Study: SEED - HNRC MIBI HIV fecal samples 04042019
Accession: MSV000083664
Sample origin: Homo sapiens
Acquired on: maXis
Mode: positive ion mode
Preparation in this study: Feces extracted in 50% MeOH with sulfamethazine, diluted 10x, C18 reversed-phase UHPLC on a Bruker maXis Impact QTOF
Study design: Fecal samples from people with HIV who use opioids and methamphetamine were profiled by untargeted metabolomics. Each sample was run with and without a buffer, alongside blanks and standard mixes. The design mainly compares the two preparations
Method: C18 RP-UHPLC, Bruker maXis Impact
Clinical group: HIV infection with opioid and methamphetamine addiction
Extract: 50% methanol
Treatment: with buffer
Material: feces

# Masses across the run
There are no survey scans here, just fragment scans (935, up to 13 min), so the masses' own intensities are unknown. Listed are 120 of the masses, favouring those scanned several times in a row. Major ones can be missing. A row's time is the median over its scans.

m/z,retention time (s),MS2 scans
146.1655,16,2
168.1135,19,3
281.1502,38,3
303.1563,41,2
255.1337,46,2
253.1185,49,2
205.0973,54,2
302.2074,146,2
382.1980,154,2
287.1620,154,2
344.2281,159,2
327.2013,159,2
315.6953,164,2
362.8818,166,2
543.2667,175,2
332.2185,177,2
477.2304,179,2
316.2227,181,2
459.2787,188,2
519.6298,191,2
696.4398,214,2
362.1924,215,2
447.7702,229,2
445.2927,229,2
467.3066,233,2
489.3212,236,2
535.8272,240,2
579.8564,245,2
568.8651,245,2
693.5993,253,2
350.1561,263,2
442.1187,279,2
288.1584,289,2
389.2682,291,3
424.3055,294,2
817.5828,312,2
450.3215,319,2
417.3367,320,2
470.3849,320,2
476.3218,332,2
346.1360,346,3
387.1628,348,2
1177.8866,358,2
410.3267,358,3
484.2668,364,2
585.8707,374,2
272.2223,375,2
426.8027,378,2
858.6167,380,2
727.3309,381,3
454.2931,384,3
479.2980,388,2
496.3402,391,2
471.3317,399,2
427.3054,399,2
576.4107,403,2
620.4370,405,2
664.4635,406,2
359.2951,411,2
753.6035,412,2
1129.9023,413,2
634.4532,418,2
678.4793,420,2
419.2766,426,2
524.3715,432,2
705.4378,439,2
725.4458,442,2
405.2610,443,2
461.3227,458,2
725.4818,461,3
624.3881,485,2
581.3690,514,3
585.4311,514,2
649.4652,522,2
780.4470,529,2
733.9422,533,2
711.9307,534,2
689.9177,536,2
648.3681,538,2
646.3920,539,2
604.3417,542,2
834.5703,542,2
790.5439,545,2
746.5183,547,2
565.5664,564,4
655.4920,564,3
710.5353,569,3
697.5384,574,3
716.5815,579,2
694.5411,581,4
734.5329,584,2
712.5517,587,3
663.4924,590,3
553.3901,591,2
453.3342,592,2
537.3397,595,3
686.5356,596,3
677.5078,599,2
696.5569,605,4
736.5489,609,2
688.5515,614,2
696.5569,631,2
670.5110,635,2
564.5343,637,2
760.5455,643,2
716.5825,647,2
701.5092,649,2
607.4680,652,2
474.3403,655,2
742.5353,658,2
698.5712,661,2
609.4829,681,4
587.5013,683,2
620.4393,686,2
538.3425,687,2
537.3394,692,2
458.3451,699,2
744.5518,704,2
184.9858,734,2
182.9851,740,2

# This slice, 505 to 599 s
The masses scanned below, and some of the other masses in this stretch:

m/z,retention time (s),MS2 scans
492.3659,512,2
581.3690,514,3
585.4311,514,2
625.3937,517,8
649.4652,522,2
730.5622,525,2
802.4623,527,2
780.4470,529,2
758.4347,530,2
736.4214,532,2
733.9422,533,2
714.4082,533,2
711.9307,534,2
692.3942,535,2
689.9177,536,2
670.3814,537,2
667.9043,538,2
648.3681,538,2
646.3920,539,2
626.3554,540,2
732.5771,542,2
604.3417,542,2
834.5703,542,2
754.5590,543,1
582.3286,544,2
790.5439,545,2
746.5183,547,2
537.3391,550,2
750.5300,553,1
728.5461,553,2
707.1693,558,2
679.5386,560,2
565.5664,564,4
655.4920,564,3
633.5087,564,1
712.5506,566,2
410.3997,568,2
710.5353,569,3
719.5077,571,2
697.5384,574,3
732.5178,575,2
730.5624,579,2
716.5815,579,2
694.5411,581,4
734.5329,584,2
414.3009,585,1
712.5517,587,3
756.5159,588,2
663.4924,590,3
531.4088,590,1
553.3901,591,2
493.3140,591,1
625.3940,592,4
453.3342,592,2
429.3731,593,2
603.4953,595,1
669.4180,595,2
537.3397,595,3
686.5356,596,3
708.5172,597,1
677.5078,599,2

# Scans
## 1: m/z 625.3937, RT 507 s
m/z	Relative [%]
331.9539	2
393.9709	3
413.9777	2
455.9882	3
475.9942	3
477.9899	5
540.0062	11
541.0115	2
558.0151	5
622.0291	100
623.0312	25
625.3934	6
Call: Best ion formula, uncertain: C32H58NaO10+. Another ion of the same compound would help confirm this. Much of the strong signal is not assigned to this ion.

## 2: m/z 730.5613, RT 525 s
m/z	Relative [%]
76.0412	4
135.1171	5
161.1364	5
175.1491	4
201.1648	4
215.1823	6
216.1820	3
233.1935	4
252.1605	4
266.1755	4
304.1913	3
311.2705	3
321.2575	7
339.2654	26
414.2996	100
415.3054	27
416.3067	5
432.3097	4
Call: C44H76NO7+; most likely C44H75NO7 as [M+H]+. No structure assigned. Class: Steroids and steroid derivatives. This scan alone may not settle the call.
Structure candidates for C44H75NO7 [M+H]+, most likely first:
18% CCCCCCC(O)CCCCCCCCCCC(=O)OC1CCC2(C)C(CCC3C2CC(=O)C2(C)C(C(C)CCC(=O)NCC(=O)O)CCC32)C1 (in silico)
82% not listed
Assigned peaks:
135.1171 C10H15+
201.1648 C15H21+
252.1605 C14H22NO3+
321.2575 C24H33+
414.2996 C26H40NO3+

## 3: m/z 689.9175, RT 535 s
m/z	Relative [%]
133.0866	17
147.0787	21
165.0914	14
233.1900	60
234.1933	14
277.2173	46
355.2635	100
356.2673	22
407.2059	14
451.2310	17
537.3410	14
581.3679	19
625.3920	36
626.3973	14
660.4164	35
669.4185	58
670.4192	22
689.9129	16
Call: Low-mass fragments fit 165.0914 C10H13O2+, 133.0866 C6H13O3+. Often a marker: 133.0866 (polyethylene glycol unit); isomers are possible. No confident formula. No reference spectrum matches.

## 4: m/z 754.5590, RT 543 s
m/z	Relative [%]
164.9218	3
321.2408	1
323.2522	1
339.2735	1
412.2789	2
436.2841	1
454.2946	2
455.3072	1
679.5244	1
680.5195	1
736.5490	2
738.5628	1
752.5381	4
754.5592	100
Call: Best ion formula, uncertain: C44H77NNaO7+. Another ion of the same compound would help confirm this.

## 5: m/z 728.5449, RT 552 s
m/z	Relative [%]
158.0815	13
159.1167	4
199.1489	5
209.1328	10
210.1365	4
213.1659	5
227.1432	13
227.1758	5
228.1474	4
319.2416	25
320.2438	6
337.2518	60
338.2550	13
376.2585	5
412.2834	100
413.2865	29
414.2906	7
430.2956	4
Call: [M+H]+ of C44H73NO7; a weak lead is CCCCCC=CCC=CCCCCCCCC(=O)OC1CCC2(C)C(C1)CC(O)C1C2CC(O)C2(C)C(C(C)CCC(=O)NCC(=O)O)CCC12 or something close to it. Class: Steroids and steroid derivatives.
Assigned peaks:
158.0815 C7H12NO3+
159.1167 C12H15+
199.1489 C15H19+
209.1328 C16H17+
227.1432 C16H19O+
319.2416 C24H31+
412.2834 C23H40O6+•
430.2956 C26H40NO4+

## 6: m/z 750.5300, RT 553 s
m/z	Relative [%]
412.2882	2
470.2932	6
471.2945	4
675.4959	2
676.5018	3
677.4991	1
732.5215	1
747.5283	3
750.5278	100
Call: Comes out with scan 5, and the two masses fit one molecule, C44H73NO7, as [M+H]+ there and [M+Na]+ here. That would make the ion C44H73NNaO7+.

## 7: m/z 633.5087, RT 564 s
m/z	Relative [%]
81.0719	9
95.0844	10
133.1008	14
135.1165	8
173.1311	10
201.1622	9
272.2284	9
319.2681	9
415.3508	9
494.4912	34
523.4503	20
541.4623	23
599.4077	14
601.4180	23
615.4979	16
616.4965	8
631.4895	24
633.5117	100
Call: Best ion formula, uncertain: C39H69O6+.

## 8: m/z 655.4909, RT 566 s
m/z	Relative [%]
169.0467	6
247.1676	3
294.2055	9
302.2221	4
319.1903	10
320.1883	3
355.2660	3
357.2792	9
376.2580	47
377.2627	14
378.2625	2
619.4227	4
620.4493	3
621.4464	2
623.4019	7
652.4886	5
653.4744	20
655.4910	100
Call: Best ion formula, uncertain: C39H68NaO6+. Another ion of the same compound would help confirm this.
Assigned peaks:
169.0467 C6H10NaO4+
247.1676 C14H24NaO2+
319.1903 C19H27O4+
357.2792 C24H37O2+
655.4910 precursor

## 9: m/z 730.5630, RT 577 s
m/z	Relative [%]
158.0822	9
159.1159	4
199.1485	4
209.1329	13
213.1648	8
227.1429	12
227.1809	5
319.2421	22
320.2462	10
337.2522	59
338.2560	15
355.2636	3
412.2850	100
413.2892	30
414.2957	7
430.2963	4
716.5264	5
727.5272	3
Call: C44H76NO7+; most likely C44H75NO7 as [M+H]+. No structure assigned. Class: Steroids and steroid derivatives.
Structure candidates for C44H75NO7 [M+H]+, most likely first:
18% CCCCCCCCC=CCCCCCCCC(=O)OC1CCC2(C)C(C1)CC(O)C1C2CC(O)C2(C)C(C(C)CCC(=O)NCC(=O)O)CCC12 (in silico)
4% CCCCCCCCC=CCCCCCCCC(=O)OC1CC2C(C(O)CC3CC(O)CCC32C)C2CCC(C(C)CCC(=O)NCC(=O)O)C12C (in silico)
78% not listed
Assigned peaks:
158.0822 C7H12NO3+
199.1485 C15H19+
209.1329 C16H17+
213.1648 C16H21+
227.1429 C16H19O+
319.2421 C24H31+
337.2522 C24H33O+
412.2850 C26H38NO3+
430.2963 C26H40NO4+

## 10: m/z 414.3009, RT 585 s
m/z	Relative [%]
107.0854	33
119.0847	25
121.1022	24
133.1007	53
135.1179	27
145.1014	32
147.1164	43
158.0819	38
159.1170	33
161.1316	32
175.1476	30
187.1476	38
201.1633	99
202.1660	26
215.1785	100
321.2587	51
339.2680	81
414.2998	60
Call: Composition C26H40NO3+; not identified further. May be an in-source fragment.
Assigned peaks:
107.0854 C8H11+
121.1022 C9H13+
133.1007 C10H13+
135.1179 C10H15+
145.1014 C11H13+
147.1164 C11H15+
158.0819 C7H12NO3+
159.1170 C12H15+
175.1476 C13H19+
187.1476 C14H19+
201.1633 C15H21+
321.2587 C24H33+
339.2680 C24H35O+
414.2998 precursor

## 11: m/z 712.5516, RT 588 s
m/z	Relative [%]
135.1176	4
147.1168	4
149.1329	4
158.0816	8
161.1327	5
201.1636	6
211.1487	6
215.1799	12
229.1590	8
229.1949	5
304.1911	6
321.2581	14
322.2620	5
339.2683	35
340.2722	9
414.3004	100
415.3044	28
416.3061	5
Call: [M+H]+ of C44H73NO6; a weak lead is CCCCCC=CCC=CCCCCCCCC(=O)OC1CCC2(C)C(CCC3C2CC(O)C2(C)C(C(C)CCC(=O)NCC(=O)O)CCC32)C1 or something close to it. Class: Steroids and steroid derivatives.
Assigned peaks:
135.1176 C10H15+
147.1168 C11H15+
149.1329 C11H17+
158.0816 C7H12NO3+
161.1327 C12H17+
201.1636 C15H21+
211.1487 C16H19+
215.1799 C16H23+
229.1590 C16H21O+
229.1949 C17H25+
304.1911 C18H26NO3+
321.2581 C24H33+
339.2683 C24H35O+
414.3004 C26H40NO3+

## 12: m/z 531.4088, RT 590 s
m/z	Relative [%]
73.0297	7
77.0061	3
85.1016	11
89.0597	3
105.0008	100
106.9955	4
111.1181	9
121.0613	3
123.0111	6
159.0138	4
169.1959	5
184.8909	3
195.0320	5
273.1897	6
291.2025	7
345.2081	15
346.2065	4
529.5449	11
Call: C30H59O5S+; most likely C30H58O5S as [M+H]+. No structure assigned. Class: Carboxylic acids and derivatives.
Structure candidates for C30H58O5S [M+H]+, most likely first:
44% Didodecyl 3,3'-sulphinylbispropionate, CCCCCCCCCCCCOC(=O)CC[S+]([O-])CCC(=O)OCCCCCCCCCCCC
4% CCCCCCCCCCCCOC(=O)CCSCCC(=O)OCCCCCCC(O)CCCCC
3% CCCCCCCCCCCCOC(=O)CCSCC(O)C(=O)OCCCCCCCCCCCC
3% CCCCCCCCCCCCOC(=O)CCSCCC(=O)OCCCCCCCCCCCCO (in silico)
46% not listed
Assigned peaks:
85.1016 C6H13+
105.0008 C3H5O2S+
123.0111 C3H7O3S+
169.1959 C12H25+
195.0320 C6H11O5S+

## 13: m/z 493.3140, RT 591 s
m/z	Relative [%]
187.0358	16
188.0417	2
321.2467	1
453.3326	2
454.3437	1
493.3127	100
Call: Composition C26H46NaO7+; not identified further. Another ion of the same compound would help confirm this.

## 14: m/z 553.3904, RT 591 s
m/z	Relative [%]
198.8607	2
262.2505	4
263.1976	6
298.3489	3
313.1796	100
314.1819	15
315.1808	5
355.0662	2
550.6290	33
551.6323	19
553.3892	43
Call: Appears at about the same time as scan 12, and the two masses fit one molecule, C30H58O5S, as [M+H]+ there and [M+Na]+ here. So this ion is probably C30H58NaO5S+.

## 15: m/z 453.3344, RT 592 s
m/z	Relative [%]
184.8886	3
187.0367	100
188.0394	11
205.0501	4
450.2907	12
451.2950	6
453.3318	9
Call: Best ion formula, uncertain: C28H46NaO3+.
Structure candidates for C28H46O3 [M+Na]+, most likely first:
11% Cc1c(O)cc2c(c1C=O)OC(C)(CCCC(C)CCCC(C)CCCC(C)C)CC2
10% Cc1cc(O)c(C=O)c2c1OC(C)(CCCC(C)CCCC(C)CCCC(C)C)CC2
6% CC(=O)c1c(O)ccc2c1OC(C)(CCCC(C)CCCC(C)CCCC(C)C)CC2
4% CC(=O)c1cc2c(cc1O)OC(C)(CCCC(C)CCCC(C)CCCC(C)C)CC2
69% not listed
Assigned peaks:
187.0367 C9H8NaO3+
453.3318 precursor

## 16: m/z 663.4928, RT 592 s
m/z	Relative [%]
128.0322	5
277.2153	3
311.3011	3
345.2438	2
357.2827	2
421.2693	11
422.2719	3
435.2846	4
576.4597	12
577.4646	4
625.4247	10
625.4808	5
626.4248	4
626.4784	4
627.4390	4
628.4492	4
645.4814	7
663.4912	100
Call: Best ion formula, uncertain: C36H68N2NaO7+.
Structure candidates for C36H68N2O7 [M+Na]+, most likely first:
34% CC(C)CCCCCCCCCCCC(=O)OC(CCCCCCCCCCC(C)C)CC(=O)NCC(=O)NC(CO)C(=O)O
3% Topostin D (D640), CCCCCCCCCCCCCC(CC(=O)NCC(=O)NC(CO)C(=O)O)OC(=O)CCCCCCCCCCCC(C)C
63% not listed
Assigned peaks:
128.0322 C3H7NNaO3+
345.2438 C22H33O3+
421.2693 C21H38N2NaO5+
435.2846 C22H40N2NaO5+
576.4597 C33H63NNaO5+
625.4808 C35H65N2O7+
645.4814 C36H66N2NaO6+
663.4912 precursor

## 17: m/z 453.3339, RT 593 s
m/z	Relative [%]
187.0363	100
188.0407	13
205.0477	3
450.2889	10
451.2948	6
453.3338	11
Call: Best ion formula, uncertain: C28H46NaO3+.
Structure candidates for C28H46O3 [M+Na]+, most likely first:
11% Cc1c(O)cc2c(c1C=O)OC(C)(CCCC(C)CCCC(C)CCCC(C)C)CC2
10% Cc1cc(O)c(C=O)c2c1OC(C)(CCCC(C)CCCC(C)CCCC(C)C)CC2
6% CC(=O)c1c(O)ccc2c1OC(C)(CCCC(C)CCCC(C)CCCC(C)C)CC2
4% CC(=O)c1cc2c(cc1O)OC(C)(CCCC(C)CCCC(C)CCCC(C)C)CC2
69% not listed
Assigned peaks:
187.0363 C9H8NaO3+
453.3338 precursor

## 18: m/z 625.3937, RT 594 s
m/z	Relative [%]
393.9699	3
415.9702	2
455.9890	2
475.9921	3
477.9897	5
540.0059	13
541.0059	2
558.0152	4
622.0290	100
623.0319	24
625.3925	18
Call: Composition C32H58NaO10+; not identified further. Another ion of the same compound would help confirm this. Much of the strong signal is not assigned to this ion.

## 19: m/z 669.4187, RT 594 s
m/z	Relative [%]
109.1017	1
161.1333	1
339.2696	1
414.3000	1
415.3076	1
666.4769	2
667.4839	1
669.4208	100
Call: Best ion formula, uncertain: C34H62NaO11+. Another ion of the same compound would help confirm this.

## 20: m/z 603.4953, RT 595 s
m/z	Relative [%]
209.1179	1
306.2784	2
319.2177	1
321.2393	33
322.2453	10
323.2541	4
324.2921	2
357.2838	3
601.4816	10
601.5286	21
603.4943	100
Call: Best ion formula, uncertain: C36H68NaO5+.

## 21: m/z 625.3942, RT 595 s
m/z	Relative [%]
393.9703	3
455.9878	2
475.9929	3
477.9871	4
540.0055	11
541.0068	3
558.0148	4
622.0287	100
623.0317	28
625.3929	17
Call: Best ion formula, uncertain: C32H58NaO10+. Another ion of the same compound would help confirm this. Much of the strong signal is not assigned to this ion.

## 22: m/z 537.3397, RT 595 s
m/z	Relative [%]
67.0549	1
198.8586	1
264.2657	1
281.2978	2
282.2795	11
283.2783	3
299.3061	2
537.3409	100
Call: Best ion formula, uncertain: C28H50NaO8+. Another ion of the same compound would help confirm this.

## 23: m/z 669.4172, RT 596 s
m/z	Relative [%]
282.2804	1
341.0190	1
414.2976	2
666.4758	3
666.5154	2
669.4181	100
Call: Best ion formula, uncertain: C34H62NaO11+. Another ion of the same compound would help confirm this.

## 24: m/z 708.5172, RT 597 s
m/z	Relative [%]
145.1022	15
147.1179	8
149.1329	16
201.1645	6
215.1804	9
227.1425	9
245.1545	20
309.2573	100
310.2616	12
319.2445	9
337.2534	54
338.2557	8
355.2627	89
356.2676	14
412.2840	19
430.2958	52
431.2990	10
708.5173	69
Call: C42H71NNaO6+; most likely C42H71NO6 as [M+Na]+. No structure assigned. Class: Steroids and steroid derivatives. Another ion of the same compound would help confirm this.
Assigned peaks:
145.1022 C11H13+
147.1179 C11H15+
149.1329 C11H17+
201.1645 C15H21+
215.1804 C16H23+
227.1425 C16H19O+
245.1545 C16H21O2+
309.2573 C23H33+
337.2534 C24H33O+
355.2627 C24H35O2+
430.2958 C26H40NO4+
708.5173 precursor

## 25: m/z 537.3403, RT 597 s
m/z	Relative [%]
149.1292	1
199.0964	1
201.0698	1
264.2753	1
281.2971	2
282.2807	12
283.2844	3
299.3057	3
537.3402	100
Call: Composition C28H50NaO8+; not identified further. Another ion of the same compound would help confirm this.

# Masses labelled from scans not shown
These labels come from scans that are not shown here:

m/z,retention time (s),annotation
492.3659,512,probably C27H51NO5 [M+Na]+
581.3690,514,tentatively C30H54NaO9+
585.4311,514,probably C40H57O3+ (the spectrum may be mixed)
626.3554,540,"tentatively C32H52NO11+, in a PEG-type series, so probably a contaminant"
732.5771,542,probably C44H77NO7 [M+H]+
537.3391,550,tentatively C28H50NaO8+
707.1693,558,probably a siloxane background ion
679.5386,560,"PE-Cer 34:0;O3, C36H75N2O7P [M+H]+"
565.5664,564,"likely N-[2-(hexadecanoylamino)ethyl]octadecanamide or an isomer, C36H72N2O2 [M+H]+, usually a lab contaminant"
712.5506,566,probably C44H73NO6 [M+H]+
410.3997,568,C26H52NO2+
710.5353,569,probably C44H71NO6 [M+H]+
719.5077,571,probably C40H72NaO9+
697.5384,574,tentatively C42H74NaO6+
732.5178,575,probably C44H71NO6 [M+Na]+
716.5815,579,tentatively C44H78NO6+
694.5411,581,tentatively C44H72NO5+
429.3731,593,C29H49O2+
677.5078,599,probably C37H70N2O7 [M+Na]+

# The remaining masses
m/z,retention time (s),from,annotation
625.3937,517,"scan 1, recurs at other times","tentatively C32H58NaO10+ (the spectrum may be mixed) (perhaps background, or a peak's tail)"
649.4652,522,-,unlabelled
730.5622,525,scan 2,probably C44H75NO7 [M+H]+
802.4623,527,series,"likely an ethoxylated polymer, in a series with steps of C2H4O"
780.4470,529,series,"likely an ethoxylated polymer, in a series with steps of C2H4O"
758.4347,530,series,"likely an ethoxylated polymer, in a series with steps of C2H4O"
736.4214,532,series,"likely an ethoxylated polymer, in a series with steps of C2H4O"
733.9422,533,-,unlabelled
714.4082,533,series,"likely an ethoxylated polymer, in a series with steps of C2H4O"
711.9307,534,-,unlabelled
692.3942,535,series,"likely an ethoxylated polymer, in a series with steps of C2H4O"
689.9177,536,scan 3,unlabelled
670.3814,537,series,"likely an ethoxylated polymer, in a series with steps of C2H4O"
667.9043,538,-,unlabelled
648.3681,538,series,"likely an ethoxylated polymer, in a series with steps of C2H4O"
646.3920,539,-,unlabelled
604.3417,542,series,"likely an ethoxylated polymer, in a series with steps of C2H4O"
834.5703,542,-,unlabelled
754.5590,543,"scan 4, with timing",probably [M+Na]+ of the molecule that gives 732.5771 (C44H77NO7)
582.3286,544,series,"likely an ethoxylated polymer, in a series with steps of C2H4O"
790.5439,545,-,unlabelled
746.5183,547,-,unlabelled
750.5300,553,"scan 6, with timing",probably [M+Na]+ of the molecule that gives 728.5461 (C44H73NO7)
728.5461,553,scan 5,"tentatively CCCCCC=CCC=CCCCCCCCC(=O)OC1CCC2(C)C(C1)CC(O)C1C2CC(O)C2(C)C(C(C)CCC(=O)NCC(=O)O)CCC12 or an isomer, C44H73NO7 [M+H]+"
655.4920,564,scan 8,tentatively C39H68NaO6+
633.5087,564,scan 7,tentatively C39H69O6+
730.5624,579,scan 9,probably C44H75NO7 [M+H]+
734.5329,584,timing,probably [M+Na]+ of the molecule that gives 712.5517 (C44H73NO6)
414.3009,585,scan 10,C26H40NO3+
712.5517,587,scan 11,"tentatively CCCCCC=CCC=CCCCCCCCC(=O)OC1CCC2(C)C(CCC3C2CC(O)C2(C)C(C(C)CCC(=O)NCC(=O)O)CCC32)C1 or an isomer, C44H73NO6 [M+H]+"
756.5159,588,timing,probably [M+2Na-H]+ of the molecule that gives 712.5517 (C44H73NO6)
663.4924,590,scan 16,tentatively C36H68N2NaO7+
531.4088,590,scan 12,probably C30H58O5S [M+H]+
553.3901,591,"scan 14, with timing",probably [M+Na]+ of the molecule that gives 531.4088 (C30H58O5S)
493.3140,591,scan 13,probably C26H46NaO7+
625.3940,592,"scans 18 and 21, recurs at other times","probably C32H58NaO10+ (the spectrum may be mixed) (perhaps background, or a peak's tail)"
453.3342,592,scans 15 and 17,tentatively C28H46NaO3+
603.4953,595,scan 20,tentatively C36H68NaO5+
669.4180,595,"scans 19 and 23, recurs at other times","tentatively C34H62NaO11+ (perhaps background, or a peak's tail)"
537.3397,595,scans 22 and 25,tentatively C28H50NaO8+
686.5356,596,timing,probably [M+H]+ of the molecule that gives 708.5172 (C42H71NO6)
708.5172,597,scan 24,probably C42H71NO6 [M+Na]+

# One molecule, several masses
- At 542 s, 2 masses probably come from one molecule, C44H77NO7: 732.5771 [M+H]+ and 754.5590 [M+Na]+.
- At 553 s, 2 masses probably come from one molecule, tentatively CCCCCC=CCC=CCCCCCCCC(=O)OC1CCC2(C)C(C1)CC(O)C1C2CC(O)C2(C)C(C(C)CCC(=O)NCC(=O)O)CCC12 or an isomer (C44H73NO7): 728.5461 [M+H]+ and 750.5300 [M+Na]+.
- At 587 s, 3 masses probably come from one molecule, tentatively CCCCCC=CCC=CCCCCCCCC(=O)OC1CCC2(C)C(CCC3C2CC(O)C2(C)C(C(C)CCC(=O)NCC(=O)O)CCC32)C1 or an isomer (C44H73NO6): 712.5517 [M+H]+, 734.5329 [M+Na]+ and 756.5159 [M+2Na-H]+.
- At 590 s, 2 masses probably come from one molecule, C30H58O5S: 531.4088 [M+H]+ and 553.3901 [M+Na]+.
- At 597 s, 2 masses probably come from one molecule, C42H71NO6: 708.5172 [M+Na]+ and 686.5356 [M+H]+.